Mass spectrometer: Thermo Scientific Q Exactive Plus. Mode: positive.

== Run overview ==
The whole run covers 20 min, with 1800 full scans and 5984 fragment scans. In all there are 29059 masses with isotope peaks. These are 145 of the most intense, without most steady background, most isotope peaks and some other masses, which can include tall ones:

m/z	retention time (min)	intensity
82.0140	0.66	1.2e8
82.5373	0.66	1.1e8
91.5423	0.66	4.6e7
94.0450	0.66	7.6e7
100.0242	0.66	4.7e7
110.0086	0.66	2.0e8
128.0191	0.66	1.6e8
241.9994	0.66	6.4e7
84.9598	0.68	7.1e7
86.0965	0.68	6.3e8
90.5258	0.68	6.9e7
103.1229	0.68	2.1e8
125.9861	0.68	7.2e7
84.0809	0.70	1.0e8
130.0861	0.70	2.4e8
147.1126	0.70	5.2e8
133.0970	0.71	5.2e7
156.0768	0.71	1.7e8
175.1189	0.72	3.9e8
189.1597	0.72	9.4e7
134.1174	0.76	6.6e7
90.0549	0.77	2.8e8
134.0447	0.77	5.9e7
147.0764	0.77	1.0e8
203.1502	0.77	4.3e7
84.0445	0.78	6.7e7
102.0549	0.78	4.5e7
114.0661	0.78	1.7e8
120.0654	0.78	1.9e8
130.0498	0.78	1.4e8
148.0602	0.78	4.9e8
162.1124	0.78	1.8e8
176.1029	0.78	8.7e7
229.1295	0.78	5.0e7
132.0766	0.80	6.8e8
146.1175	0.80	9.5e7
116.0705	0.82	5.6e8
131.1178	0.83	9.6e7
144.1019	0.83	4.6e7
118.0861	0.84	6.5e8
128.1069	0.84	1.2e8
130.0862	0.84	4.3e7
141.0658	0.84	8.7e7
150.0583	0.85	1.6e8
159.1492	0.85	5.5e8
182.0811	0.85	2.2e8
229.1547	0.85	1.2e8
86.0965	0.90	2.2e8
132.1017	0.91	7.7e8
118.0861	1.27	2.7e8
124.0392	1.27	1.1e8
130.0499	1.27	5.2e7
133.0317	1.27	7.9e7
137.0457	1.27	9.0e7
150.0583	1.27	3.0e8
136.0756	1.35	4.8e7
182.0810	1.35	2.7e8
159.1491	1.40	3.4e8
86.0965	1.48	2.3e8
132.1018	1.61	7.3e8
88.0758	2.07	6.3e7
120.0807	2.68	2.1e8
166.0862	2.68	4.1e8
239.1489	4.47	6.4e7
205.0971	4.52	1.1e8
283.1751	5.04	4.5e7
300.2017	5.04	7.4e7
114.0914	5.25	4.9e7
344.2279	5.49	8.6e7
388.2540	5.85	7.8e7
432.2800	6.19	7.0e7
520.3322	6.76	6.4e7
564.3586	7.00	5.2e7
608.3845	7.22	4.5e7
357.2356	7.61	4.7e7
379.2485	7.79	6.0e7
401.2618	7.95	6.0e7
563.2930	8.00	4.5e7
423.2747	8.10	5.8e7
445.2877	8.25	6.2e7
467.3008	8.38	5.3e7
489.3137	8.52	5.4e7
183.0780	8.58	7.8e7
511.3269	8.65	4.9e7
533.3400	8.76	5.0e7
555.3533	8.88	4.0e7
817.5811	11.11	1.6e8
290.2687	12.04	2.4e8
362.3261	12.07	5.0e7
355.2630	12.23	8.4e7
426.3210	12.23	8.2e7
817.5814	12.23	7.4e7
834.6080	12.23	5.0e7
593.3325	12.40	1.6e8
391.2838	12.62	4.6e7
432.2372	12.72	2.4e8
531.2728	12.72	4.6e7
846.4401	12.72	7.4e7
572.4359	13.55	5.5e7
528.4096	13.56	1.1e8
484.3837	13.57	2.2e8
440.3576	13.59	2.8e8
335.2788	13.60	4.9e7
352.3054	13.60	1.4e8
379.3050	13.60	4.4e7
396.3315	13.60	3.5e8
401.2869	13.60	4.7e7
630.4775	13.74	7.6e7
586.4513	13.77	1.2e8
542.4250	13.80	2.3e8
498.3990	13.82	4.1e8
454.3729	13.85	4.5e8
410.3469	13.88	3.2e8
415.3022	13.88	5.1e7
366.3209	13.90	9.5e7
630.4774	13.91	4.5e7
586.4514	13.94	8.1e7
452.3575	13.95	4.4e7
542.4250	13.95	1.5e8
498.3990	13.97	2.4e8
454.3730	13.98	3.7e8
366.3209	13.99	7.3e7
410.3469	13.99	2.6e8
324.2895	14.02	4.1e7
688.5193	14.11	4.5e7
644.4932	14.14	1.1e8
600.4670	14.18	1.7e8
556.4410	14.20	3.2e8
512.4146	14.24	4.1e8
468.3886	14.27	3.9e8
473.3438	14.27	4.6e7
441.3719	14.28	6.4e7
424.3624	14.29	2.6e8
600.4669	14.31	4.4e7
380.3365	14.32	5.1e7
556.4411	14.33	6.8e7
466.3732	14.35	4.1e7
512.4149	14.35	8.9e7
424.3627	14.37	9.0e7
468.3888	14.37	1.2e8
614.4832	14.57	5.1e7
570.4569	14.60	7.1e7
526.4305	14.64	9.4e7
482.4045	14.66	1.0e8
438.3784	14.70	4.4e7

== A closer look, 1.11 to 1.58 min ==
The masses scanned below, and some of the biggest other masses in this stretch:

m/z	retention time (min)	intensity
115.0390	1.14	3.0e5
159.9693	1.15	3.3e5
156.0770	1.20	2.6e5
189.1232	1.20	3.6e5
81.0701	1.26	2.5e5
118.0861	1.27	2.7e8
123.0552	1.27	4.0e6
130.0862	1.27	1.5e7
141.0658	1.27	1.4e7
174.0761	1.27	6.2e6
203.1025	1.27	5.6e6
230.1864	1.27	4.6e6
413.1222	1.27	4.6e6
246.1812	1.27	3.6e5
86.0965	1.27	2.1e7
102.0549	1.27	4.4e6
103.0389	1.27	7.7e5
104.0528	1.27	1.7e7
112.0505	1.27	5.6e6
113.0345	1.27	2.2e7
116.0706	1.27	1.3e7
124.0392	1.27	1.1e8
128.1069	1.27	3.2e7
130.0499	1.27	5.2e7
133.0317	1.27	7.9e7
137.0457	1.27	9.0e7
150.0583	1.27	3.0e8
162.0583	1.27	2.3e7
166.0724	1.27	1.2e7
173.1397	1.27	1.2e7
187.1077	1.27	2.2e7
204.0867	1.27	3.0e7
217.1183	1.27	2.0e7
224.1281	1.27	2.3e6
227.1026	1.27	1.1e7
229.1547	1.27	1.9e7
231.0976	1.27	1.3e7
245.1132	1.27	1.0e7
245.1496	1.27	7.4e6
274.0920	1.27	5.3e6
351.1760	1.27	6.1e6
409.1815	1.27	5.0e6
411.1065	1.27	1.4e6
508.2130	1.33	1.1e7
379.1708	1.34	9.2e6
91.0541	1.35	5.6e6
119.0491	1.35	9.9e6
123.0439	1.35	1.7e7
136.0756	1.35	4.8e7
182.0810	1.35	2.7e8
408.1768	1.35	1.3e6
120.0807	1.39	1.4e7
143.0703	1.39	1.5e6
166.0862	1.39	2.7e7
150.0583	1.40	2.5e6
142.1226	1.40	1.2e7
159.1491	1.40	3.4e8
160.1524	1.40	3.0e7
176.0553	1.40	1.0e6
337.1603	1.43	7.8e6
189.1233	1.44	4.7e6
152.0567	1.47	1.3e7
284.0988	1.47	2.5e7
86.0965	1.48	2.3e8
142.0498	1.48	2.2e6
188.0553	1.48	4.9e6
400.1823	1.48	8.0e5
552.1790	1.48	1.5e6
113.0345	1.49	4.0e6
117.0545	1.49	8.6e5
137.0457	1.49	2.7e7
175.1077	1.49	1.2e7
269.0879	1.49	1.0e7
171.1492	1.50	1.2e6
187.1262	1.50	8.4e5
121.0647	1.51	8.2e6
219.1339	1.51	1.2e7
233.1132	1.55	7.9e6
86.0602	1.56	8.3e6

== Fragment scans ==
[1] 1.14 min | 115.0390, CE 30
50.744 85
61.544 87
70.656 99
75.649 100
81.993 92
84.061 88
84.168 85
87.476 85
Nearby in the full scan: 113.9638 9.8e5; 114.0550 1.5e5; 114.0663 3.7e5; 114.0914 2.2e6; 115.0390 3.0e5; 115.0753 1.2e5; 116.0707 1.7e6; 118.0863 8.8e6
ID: Best ion formula, uncertain: C5H7O3+. Another ion of the same compound would help confirm this. Much of the strong signal is not assigned to this ion. The spectrum may be mixed.

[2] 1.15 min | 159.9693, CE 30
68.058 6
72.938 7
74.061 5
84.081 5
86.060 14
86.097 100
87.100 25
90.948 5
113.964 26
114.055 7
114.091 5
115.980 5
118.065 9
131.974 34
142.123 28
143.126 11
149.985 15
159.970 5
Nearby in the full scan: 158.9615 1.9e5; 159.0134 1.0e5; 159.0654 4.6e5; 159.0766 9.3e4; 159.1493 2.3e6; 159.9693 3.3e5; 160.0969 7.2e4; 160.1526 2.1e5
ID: Probably not a sample metabolite as such: iron adduct ion, FeC3H6NO3+. A better scan would help confirm this. The spectrum may be mixed.

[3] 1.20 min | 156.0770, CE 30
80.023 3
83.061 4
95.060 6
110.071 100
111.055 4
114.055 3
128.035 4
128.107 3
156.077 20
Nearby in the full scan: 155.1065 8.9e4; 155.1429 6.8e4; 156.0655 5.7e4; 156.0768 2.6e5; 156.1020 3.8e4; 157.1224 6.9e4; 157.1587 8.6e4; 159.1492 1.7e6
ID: [M+H]+ of C6H9N3O2, probably histidine, NC(Cc1c[nH]cn1)C(=O)O. Class: Carboxylic acids and derivatives.
Chance of each structure for C6H9N3O2 [M+H]+: 89% histidine, NC(Cc1c[nH]cn1)C(=O)O; 11% something else
Fragment ions: 83.061 = C4H7N2+ (loss of C2H3NO2); 95.060 = C5H7N2+ (loss of CH3NO2); 110.071 = C5H8N3+ histidine immonium; 111.055 = C5H7N2O+ (loss of CH3NO); 156.077 = C6H10N3O2+ precursor

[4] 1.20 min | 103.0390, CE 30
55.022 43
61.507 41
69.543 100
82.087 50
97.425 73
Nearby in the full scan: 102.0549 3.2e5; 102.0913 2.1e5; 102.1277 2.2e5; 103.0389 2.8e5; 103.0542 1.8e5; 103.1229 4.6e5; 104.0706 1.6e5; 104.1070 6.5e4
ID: Best ion formula, uncertain: C4H7O3+. Another ion of the same compound would help confirm this. Much of the strong signal is not assigned to this ion. The spectrum may be mixed.

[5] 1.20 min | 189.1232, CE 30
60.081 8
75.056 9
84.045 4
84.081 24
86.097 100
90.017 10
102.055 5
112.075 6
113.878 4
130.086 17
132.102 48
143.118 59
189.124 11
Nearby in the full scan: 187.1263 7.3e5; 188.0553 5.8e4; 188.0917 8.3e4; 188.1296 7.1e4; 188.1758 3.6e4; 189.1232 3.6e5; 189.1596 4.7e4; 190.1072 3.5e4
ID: C8H17N2O3+; most likely C8H16N2O3 as [M+H]+. No structure assigned. Class: Carboxylic acids and derivatives.
Chance of each structure for C8H16N2O3 [M+H]+: 15% Gly-Ile, CCC(C)C(NC(=O)CN)C(=O)O; 12% Gly-Leu, CC(C)CC(NC(=O)CN)C(=O)O; 73% something else
Fragment ions: 60.081 = C3H10N+ (loss of C5H7NO3); 75.056 = C2H7N2O+ (loss of C6H10O2); 84.045 = C4H6NO+ (loss of C4H11NO2); 84.081 = C5H10N+ (loss of C3H7NO3); 86.097 = C5H12N+ (loss of C3H5NO3); 102.055 = C4H8NO2+ (loss of C4H9NO); 112.075 = C6H10NO+ (loss of C2H7NO2); 130.086 = C6H12NO2+ (loss of C2H5NO); 132.102 = C6H14NO2+ (loss of C2H3NO); 143.118 = C7H15N2O+ (loss of CH2O2); 189.124 = C8H17N2O3+ precursor

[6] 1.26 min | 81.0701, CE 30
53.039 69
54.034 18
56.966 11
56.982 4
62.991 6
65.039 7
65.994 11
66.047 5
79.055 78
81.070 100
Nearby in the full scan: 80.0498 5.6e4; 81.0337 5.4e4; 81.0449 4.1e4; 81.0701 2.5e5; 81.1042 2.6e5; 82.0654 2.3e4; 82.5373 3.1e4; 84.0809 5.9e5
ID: The ion is C6H9+. Possibly formed in the source. The spectrum may be mixed.

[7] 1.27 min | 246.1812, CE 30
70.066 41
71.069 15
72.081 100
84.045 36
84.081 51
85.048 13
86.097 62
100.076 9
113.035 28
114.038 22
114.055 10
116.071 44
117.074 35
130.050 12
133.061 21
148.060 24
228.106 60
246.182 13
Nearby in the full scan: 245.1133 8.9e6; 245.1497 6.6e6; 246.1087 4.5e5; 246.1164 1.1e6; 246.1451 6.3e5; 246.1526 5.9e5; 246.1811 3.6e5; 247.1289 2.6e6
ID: C11H24N3O3+; most likely C11H23N3O3 as [M+H]+. No structure assigned. Class: Carboxylic acids and derivatives. The spectrum may be mixed.
Chance of each structure for C11H23N3O3 [M+H]+: 6% Lysylvaline, CC(C)C(NC(=O)C(N)CCCCN)C(=O)O; 5% Valyllysine, CC(C)C(N)C(=O)NC(CCCCN)C(=O)O; 89% something else
Fragment ions: 70.066 = C4H8N+ (loss of C7H16N2O3); 72.081 = C4H10N+ (loss of C7H14N2O3); 84.045 = C4H6NO+ (loss of C7H18N2O2); 84.081 = C5H10N+ (loss of C6H14N2O3); 86.097 = C5H12N+ (loss of C6H12N2O3); 100.076 = C5H10NO+ (loss of C6H14N2O2); 113.035 = C4H5N2O2+; 114.055 = C5H8NO2+ (loss of C6H16N2O); 116.071 = C5H10NO2+ (loss of C6H14N2O); 130.050 = C5H8NO3+ (loss of C6H16N2); 133.061 = C4H9N2O3+ (loss of C7H15N); 246.182 = C11H24N3O3+ precursor

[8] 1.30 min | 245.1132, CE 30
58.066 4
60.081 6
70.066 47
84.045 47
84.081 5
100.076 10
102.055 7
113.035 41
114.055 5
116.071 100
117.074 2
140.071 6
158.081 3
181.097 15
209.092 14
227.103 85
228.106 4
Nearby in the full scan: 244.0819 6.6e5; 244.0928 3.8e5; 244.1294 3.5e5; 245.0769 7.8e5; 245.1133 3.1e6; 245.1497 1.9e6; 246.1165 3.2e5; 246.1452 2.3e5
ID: The ion is C10H17N2O5+. Class: Carboxylic acids and derivatives.
Fragment ions: 60.081 = C3H10N+ (loss of C7H7NO5); 70.066 = C4H8N+ (loss of C6H9NO5); 84.045 = C4H6NO+ (loss of C6H11NO4); 84.081 = C5H10N+ (loss of C5H7NO5); 100.076 = C5H10NO+ (loss of C5H7NO4); 102.055 = C4H8NO2+ (loss of C6H9NO3); 113.035 = C4H5N2O2+ (loss of C6H12O3); 114.055 = C5H8NO2+ (loss of C5H9NO3); 116.071 = C5H10NO2+ (loss of C5H7NO3); 140.071 = C7H10NO2+ (loss of C3H7NO3); 181.097 = C9H13N2O2+ (loss of CH2O2 + H2O); 209.092 = C10H13N2O3+ (loss of 2 H2O); 227.103 = C10H15N2O4+ (loss of H2O)

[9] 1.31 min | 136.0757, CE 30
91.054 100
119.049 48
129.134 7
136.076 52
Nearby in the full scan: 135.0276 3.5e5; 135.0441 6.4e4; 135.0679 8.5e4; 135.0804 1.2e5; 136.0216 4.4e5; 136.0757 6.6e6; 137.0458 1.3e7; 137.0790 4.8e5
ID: The ion is C8H10NO+.
Fragment ions: 91.054 = C7H7+ (loss of CH3NO); 119.049 = C8H7O+ (loss of NH3); 136.076 = C8H10NO+ precursor

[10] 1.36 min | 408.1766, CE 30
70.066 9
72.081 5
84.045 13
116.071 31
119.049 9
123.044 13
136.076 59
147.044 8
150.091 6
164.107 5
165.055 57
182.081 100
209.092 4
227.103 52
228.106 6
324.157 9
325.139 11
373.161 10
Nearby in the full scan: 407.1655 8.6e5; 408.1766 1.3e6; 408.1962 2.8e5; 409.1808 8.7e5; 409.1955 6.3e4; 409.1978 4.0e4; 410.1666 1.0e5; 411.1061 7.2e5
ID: Fragments with one fitting formula: 150.091 C9H12NO+, 136.076 C8H10NO+, 123.044 C7H7O2+, 116.071 C5H10NO2+, 84.045 C4H6NO+, 72.081 C4H10N+, 70.066 C4H8N+.

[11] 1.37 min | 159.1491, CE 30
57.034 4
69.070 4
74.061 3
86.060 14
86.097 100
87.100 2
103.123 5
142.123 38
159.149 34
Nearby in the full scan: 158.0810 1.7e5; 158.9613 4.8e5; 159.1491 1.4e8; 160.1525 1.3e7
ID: [M+H]+ of C3:0 Cadaverine (C8H18N2O); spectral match. CCC(=O)NCCCCCN A positional isomer or stereoisomer could give the same spectrum.
Fragment ions: 57.034 = C3H5O+ (loss of C5H14N2); 69.070 = C5H9+ (loss of C3H10N2O); 74.061 = C3H8NO+ (loss of C5H11N); 86.060 = C4H8NO+ (loss of C4H11N); 86.097 = C5H12N+ (loss of C3H7NO); 103.123 = C5H15N2+ (loss of C3H4O); 142.123 = C8H16NO+ (loss of NH3); 159.149 = C8H19N2O+ precursor

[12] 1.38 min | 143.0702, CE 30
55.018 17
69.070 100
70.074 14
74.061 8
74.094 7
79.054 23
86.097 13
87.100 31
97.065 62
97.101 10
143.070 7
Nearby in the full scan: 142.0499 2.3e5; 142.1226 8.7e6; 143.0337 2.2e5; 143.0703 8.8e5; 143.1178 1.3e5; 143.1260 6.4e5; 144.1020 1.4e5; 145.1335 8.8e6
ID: Mass differences fit CH2O2 to 97.065, C2H2O3 to 69.070. Fragments with one fitting formula: 97.065 C6H9O+, 79.054 C6H7+, 69.070 C5H9+, 55.018 C3H3O+. The spectrum may be mixed.

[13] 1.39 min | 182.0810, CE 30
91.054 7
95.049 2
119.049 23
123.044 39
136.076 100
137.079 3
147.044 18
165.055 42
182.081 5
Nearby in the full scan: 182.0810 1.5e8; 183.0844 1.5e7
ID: C9H11NO3, seen as [M+H]+. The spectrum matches Tyrosine, NC(Cc1ccc(O)cc1)C(=O)O (MSI level 2). Compound class: Organic acids and derivatives > Carboxylic acids and derivatives.
Fragment ions: 91.054 = C7H7+ (loss of C2H5NO3); 95.049 = C6H7O+ (loss of C3H5NO2); 119.049 = C8H7O+ (loss of CH5NO2); 123.044 = C7H7O2+ (loss of C2H5NO); 136.076 = C8H10NO+ (loss of CH2O2); 147.044 = C9H7O2+ (loss of H2O + NH3); 165.055 = C9H9O3+ (loss of NH3); 182.081 = C9H12NO3+ precursor

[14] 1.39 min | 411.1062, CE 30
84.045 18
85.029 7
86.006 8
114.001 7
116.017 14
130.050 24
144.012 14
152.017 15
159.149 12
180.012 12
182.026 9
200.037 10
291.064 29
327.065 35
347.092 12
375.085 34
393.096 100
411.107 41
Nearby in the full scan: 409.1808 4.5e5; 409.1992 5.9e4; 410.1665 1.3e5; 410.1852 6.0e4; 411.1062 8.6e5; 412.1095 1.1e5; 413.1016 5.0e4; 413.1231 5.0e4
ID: Mass differences fit H2O to 393.096, 2 H2O to 375.085. Fragments with one fitting formula: 159.149 C8H19N2O+, 130.050 C5H8NO3+, 85.029 C4H5O2+, 84.045 C4H6NO+. Ranked ion formulas (unconfirmed): C14H23N2O10S+ 0.35.

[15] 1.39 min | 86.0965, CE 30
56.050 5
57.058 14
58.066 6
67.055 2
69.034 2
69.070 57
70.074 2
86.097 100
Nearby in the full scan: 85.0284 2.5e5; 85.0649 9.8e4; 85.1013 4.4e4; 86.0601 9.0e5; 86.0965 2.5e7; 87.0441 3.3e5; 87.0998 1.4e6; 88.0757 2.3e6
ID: The ion is C5H12N+. Possibly formed in the source.
Fragment ions: 56.050 = C3H6N+ (loss of C2H6); 58.066 = C3H8N+ (loss of C2H4); 69.070 = C5H9+ (loss of NH3); 86.097 = C5H12N+ precursor

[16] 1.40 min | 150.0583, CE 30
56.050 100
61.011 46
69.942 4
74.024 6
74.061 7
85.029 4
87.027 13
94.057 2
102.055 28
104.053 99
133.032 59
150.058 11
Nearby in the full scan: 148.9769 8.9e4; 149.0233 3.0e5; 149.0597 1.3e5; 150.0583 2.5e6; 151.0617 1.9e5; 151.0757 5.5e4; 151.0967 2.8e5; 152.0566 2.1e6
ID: [M+H]+, C5H11NO2S, CSCCC(N)C(=O)O, Methionine [level 2] Isomers are not excluded. Compound class: Organic acids and derivatives / Carboxylic acids and derivatives.
Fragment ions: 56.050 = C3H6N+ (loss of C2H6O2S); 61.011 = C2H5S+ (loss of C3H7NO2); 74.024 = C2H4NO2+ (loss of C3H8S); 74.061 = C3H8NO+ (loss of C2H4OS); 85.029 = C4H5O2+; 87.027 = C4H7S+ (loss of CH5NO2); 102.055 = C4H8NO2+ (loss of CH4S); 104.053 = C4H10NS+ (loss of CH2O2); 133.032 = C5H9O2S+ (loss of NH3); 150.058 = C5H12NO2S+ precursor

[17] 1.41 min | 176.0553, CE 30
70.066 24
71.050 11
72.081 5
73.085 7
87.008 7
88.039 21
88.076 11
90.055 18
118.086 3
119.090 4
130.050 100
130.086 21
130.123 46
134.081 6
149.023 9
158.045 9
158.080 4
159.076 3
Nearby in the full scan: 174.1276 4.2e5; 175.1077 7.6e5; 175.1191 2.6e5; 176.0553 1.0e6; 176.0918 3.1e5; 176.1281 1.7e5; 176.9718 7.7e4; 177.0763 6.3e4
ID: Tentatively Alanine, N-(carboxyacetyl)-, CC(NC(=O)CC(=O)O)C(=O)O (C6H9NO5, [M+H]+). Class: Carboxylic acids and derivatives.
Chance of each structure for C6H9NO5 [M+H]+: 60% Alanine, N-(carboxyacetyl)-, CC(NC(=O)CC(=O)O)C(=O)O; 5% 3-hydroxy-2-(2-oxopropanoylamino)propanoic acid, CC(=O)C(=O)NC(CO)C(=O)O; 35% something else
Fragment ions: 70.066 = C4H8N+ (loss of C2H2O5); 71.050 = C4H7O+ (loss of C2H3NO4); 87.008 = C3H3O3+ (loss of C3H7NO2); 88.039 = C3H6NO2+ (loss of C3H4O3); 88.076 = C4H10NO+ (loss of C2O4); 90.055 = C3H8NO2+ (loss of C3H2O3); 130.050 = C5H8NO3+ (loss of CH2O2); 158.045 = C6H8NO4+ (loss of H2O)

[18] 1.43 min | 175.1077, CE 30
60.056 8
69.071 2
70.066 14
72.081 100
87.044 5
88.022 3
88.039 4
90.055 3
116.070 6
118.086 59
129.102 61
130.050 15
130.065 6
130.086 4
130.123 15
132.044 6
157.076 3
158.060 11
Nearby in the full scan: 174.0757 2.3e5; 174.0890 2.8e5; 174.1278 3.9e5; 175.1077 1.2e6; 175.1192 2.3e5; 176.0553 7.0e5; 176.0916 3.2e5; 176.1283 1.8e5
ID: Formula C7H14N2O3, ion [M+H]+. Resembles Gly-Val (CC(C)C(NC(=O)CN)C(=O)O) but not peak for peak; possibly an isomer. Class: Organic acids and derivatives / Carboxylic acids and derivatives.
Fragment ions: 70.066 = C4H8N+ (loss of C3H7NO3); 72.081 = C4H10N+ (loss of C3H5NO3); 87.044 = C4H7O2+ (loss of C3H8N2O); 116.070 = C5H10NO2+ (loss of C2H5NO); 118.086 = C5H12NO2+ (loss of C2H3NO); 129.102 = C6H13N2O+ (loss of CH2O2); 130.086 = C6H12NO2+ (loss of CH3NO)

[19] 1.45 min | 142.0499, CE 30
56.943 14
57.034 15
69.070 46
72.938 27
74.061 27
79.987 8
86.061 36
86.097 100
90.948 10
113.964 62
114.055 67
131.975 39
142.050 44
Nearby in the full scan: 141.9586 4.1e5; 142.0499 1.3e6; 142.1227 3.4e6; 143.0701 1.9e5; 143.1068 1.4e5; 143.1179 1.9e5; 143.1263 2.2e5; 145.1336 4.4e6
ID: The ion is C6H8NO3+. Possibly formed in the source. Much of the strong signal is not assigned to this ion. The spectrum may be mixed.

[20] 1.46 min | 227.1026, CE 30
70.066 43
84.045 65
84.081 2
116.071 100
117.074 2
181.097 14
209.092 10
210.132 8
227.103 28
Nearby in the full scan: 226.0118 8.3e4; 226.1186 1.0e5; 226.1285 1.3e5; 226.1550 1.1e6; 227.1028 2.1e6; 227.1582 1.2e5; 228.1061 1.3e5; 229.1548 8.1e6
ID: Neutral formula C10H14N2O4 ([M+H]+); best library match PyroGlu-Pro, SMILES O=C1CCC(C(=O)N2CCCC2C(=O)O)N1. Compound class: Organic acids and derivatives / Carboxylic acids and derivatives.
Fragment ions: 70.066 = C4H8N+ pyrrolinium (proline/pyrrolidine immonium); 84.045 = C4H6NO+ (loss of C6H9NO3); 84.081 = C5H10N+ (loss of C5H5NO4); 116.071 = C5H10NO2+ (loss of C5H5NO2); 181.097 = C9H13N2O2+ (loss of CH2O2); 209.092 = C10H13N2O3+ (loss of H2O); 227.103 = C10H15N2O4+ precursor

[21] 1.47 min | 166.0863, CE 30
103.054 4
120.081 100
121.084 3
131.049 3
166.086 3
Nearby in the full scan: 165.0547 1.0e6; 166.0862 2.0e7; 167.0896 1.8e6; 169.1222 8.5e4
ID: [M+H]+, C9H11NO2, NC(Cc1ccccc1)C(=O)O, Phenylalanine [level 2]. (Organic acids and derivatives > Carboxylic acids and derivatives).
Fragment ions: 103.054 = C8H7+ (loss of CH5NO2); 120.081 = C8H10N+ (loss of CH2O2); 131.049 = C9H7O+ (loss of H2O + NH3); 166.086 = C9H12NO2+ precursor

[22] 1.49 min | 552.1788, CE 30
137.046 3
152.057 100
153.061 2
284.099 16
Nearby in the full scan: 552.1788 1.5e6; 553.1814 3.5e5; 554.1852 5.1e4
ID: Unknown.

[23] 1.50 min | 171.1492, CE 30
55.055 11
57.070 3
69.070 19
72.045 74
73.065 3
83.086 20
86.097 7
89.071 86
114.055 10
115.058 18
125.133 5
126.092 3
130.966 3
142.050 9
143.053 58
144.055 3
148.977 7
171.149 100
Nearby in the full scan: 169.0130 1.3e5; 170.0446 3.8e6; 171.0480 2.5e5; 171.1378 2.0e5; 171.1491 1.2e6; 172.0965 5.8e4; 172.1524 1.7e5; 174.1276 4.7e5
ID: C9H19N2O+; most likely C9H18N2O as [M+H]+. No structure assigned.
Fragment ions: 55.055 = C4H7+ (loss of C5H12N2O); 69.070 = C5H9+ (loss of C4H10N2O); 72.045 = C3H6NO+ (loss of C6H13N); 83.086 = C6H11+ (loss of C3H8N2O); 86.097 = C5H12N+ (loss of C4H7NO); 89.071 = C3H9N2O+ (loss of C6H10); 171.149 = C9H19N2O+ precursor

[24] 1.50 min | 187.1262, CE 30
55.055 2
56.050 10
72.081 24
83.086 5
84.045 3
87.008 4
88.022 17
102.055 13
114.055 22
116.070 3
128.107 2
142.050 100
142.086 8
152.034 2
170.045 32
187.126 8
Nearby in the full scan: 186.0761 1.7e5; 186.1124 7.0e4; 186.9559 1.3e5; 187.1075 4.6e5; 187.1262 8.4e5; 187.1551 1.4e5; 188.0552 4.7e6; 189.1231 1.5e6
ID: Best ion formula, uncertain: C9H19N2S+. A better scan would help confirm this. Much of the strong signal is not assigned to this ion.

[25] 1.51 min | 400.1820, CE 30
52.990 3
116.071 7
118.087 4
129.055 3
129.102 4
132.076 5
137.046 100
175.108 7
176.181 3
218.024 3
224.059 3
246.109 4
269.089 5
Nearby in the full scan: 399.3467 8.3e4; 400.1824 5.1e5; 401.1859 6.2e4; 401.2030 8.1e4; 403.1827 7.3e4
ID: Best ion formula, uncertain: C15H30NO11+. Another ion of the same compound would help confirm this.

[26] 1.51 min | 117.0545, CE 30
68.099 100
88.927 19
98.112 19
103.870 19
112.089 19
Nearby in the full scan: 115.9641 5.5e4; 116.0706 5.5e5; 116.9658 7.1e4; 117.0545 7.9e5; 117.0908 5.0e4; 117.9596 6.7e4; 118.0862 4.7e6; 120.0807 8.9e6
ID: C5H9O3+; most likely C5H8O3 as [M+H]+. No structure assigned. Much of the strong signal is not assigned to this ion.

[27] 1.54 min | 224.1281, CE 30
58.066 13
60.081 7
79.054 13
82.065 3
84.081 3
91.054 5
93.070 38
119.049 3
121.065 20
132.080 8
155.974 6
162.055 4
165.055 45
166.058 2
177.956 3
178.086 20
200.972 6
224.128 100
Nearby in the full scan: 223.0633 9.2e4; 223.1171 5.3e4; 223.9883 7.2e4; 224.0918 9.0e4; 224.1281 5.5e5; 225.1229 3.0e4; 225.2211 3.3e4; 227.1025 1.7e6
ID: The ion is C12H18NO3+.
Fragment ions: 58.066 = C3H8N+ (loss of C9H10O3); 60.081 = C3H10N+ (loss of C9H8O3); 79.054 = C6H7+ (loss of C6H11NO3); 82.065 = C5H8N+ (loss of C7H10O3); 84.081 = C5H10N+ (loss of C7H8O3); 91.054 = C7H7+ (loss of C5H11NO3); 93.070 = C7H9+ (loss of C5H9NO3); 119.049 = C8H7O+ (loss of C4H11NO2); 121.065 = C8H9O+ (loss of C4H9NO2); 132.080 = C9H10N+ (loss of C3H8O3); 162.055 = C9H8NO2+; 165.055 = C9H9O3+ (loss of C3H9N); 178.086 = C10H12NO2+ (loss of C2H6O); 224.128 = C12H18NO3+ precursor

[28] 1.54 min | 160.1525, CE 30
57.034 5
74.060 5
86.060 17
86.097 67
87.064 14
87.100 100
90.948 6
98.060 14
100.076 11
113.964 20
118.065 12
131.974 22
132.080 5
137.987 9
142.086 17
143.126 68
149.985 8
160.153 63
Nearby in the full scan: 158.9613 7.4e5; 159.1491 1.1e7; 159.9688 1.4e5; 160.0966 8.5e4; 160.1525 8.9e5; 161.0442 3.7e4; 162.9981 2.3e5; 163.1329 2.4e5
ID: The ion is C8H19N2O+. The selected precursor is its M+1 isotope peak.

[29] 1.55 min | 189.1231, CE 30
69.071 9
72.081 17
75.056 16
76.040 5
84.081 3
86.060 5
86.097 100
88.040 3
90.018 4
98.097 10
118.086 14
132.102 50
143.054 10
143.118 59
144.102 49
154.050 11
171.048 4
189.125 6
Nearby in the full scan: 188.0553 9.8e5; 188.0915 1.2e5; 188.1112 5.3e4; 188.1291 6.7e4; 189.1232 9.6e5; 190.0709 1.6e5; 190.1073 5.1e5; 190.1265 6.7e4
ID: C8H17N2O3+; most likely C8H16N2O3 as [M+H]+. No structure assigned. Class: Carboxylic acids and derivatives.
Chance of each structure for C8H16N2O3 [M+H]+: 7% Gly-Ile, CCC(C)C(NC(=O)CN)C(=O)O; 7% Gly-Leu, CC(C)CC(NC(=O)CN)C(=O)O; 86% something else
Fragment ions: 69.071 = C5H9+ (loss of C3H8N2O3); 72.081 = C4H10N+ (loss of C4H7NO3); 75.056 = C2H7N2O+ (loss of C6H10O2); 76.040 = C2H6NO2+ (loss of C6H11NO); 86.060 = C4H8NO+ (loss of C4H9NO2); 86.097 = C5H12N+ (loss of C3H5NO3); 98.097 = C6H12N+ (loss of C2H5NO3); 118.086 = C5H12NO2+ (loss of C3H5NO); 132.102 = C6H14NO2+ (loss of C2H3NO); 143.118 = C7H15N2O+ (loss of CH2O2); 144.102 = C7H14NO2+ (loss of CH3NO); 189.125 = C8H17N2O3+ precursor

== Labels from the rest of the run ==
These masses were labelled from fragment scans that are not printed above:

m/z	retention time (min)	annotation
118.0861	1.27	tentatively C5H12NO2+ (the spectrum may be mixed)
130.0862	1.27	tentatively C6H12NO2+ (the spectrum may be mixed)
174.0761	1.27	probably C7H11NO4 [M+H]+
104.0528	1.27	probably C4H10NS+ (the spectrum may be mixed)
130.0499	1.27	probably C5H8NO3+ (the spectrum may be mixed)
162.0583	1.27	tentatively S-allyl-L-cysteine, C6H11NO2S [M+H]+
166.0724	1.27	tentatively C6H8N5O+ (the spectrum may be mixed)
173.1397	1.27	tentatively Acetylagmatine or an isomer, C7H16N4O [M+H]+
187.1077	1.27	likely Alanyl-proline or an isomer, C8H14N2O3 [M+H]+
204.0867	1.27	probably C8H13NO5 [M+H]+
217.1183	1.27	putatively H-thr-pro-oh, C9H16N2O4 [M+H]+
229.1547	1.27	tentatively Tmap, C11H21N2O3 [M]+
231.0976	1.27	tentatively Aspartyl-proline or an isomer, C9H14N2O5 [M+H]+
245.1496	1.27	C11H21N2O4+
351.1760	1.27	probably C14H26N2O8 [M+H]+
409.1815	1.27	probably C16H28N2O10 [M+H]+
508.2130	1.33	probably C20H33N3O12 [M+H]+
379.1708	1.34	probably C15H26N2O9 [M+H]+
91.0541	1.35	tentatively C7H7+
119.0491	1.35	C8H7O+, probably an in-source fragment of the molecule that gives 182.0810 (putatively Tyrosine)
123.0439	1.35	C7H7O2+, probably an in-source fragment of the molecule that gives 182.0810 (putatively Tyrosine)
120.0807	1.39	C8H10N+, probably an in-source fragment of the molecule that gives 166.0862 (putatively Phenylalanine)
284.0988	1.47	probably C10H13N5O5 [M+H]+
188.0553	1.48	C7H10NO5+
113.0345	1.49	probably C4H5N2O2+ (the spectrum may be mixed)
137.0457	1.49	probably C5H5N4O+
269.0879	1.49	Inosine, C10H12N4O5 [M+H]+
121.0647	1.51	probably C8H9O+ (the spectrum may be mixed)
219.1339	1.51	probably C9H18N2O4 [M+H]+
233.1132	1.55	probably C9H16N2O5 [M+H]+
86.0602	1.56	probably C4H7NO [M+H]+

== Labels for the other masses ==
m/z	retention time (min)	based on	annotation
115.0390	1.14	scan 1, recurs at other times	tentatively C5H7O3+ (the spectrum may be mixed) (perhaps background, or a peak's tail)
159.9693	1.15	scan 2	probably an iron adduct ion
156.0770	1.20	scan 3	likely histidine, C6H9N3O2 [M+H]+
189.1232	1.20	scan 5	probably C8H16N2O3 [M+H]+
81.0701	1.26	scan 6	probably C6H9+ (the spectrum may be mixed)
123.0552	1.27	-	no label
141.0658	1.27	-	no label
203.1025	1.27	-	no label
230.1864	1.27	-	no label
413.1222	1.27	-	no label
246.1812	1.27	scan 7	probably C11H23N3O3 [M+H]+ (the spectrum may be mixed)
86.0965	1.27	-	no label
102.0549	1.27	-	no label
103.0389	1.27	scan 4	tentatively C4H7O3+ (the spectrum may be mixed)
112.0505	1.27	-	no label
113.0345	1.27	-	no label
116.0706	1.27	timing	probably an in-source fragment of the molecule that gives 227.1026 (putatively PyroGlu-Pro)
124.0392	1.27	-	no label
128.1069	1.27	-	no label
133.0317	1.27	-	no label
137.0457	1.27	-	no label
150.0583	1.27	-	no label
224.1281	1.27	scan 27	C12H18NO3+
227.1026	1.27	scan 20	putatively PyroGlu-Pro, C10H14N2O4 [M+H]+
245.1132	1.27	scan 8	C10H17N2O5+
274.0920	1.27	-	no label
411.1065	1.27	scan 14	no label
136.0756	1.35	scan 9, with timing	C8H10NO+, probably an in-source fragment of the molecule that gives 182.0810 (putatively Tyrosine)
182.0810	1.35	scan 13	putatively Tyrosine, C9H11NO3 [M+H]+
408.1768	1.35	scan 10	no label
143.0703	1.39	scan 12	no label
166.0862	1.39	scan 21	putatively Phenylalanine, C9H11NO2 [M+H]+
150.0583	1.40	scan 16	putatively Methionine, C5H11NO2S [M+H]+
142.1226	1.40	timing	probably [M+H-NH3]+ of the molecule that gives 159.1491 (putatively C3:0 Cadaverine)
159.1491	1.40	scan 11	putatively C3:0 Cadaverine, C8H18N2O [M+H]+
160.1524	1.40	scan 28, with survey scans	probably an isotope peak of 159.1491
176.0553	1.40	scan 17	tentatively Alanine, N-(carboxyacetyl)-, C6H9NO5 [M+H]+
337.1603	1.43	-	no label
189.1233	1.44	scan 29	probably C8H16N2O3 [M+H]+
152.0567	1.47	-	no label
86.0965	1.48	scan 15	C5H12N+
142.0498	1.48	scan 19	probably C6H8NO3+ (the spectrum may be mixed)
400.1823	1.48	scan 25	tentatively C15H30NO11+
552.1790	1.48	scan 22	no label
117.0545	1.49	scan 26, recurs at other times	probably C5H8O3 [M+H]+ (the spectrum may be mixed) (perhaps background, or a peak's tail)
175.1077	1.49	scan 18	tentatively Gly-Val or an isomer, C7H14N2O3 [M+H]+
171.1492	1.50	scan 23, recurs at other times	probably C9H18N2O [M+H]+ (perhaps background, or a peak's tail)
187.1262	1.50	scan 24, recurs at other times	tentatively C9H19N2S+ (the spectrum may be mixed) (perhaps background, or a peak's tail)

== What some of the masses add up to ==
- At 1.27 min, 2 masses probably come from one molecule, putatively PyroGlu-Pro (C10H14N2O4): 227.1026 [M+H]+ and 116.0706 fragment.
- At 1.35 min, 4 masses probably come from one molecule, putatively Tyrosine (C9H11NO3): 182.0810 [M+H]+, 119.0491 fragment, 123.0439 fragment and 136.0756 fragment.
- At 1.39 min, 2 masses probably come from one molecule, putatively Phenylalanine (C9H11NO2): 166.0862 [M+H]+ and 120.0807 fragment.
- At 1.40 min, 2 masses probably come from one molecule, putatively C3:0 Cadaverine (C8H18N2O): 159.1491 [M+H]+ and 142.1226 [M+H-NH3]+.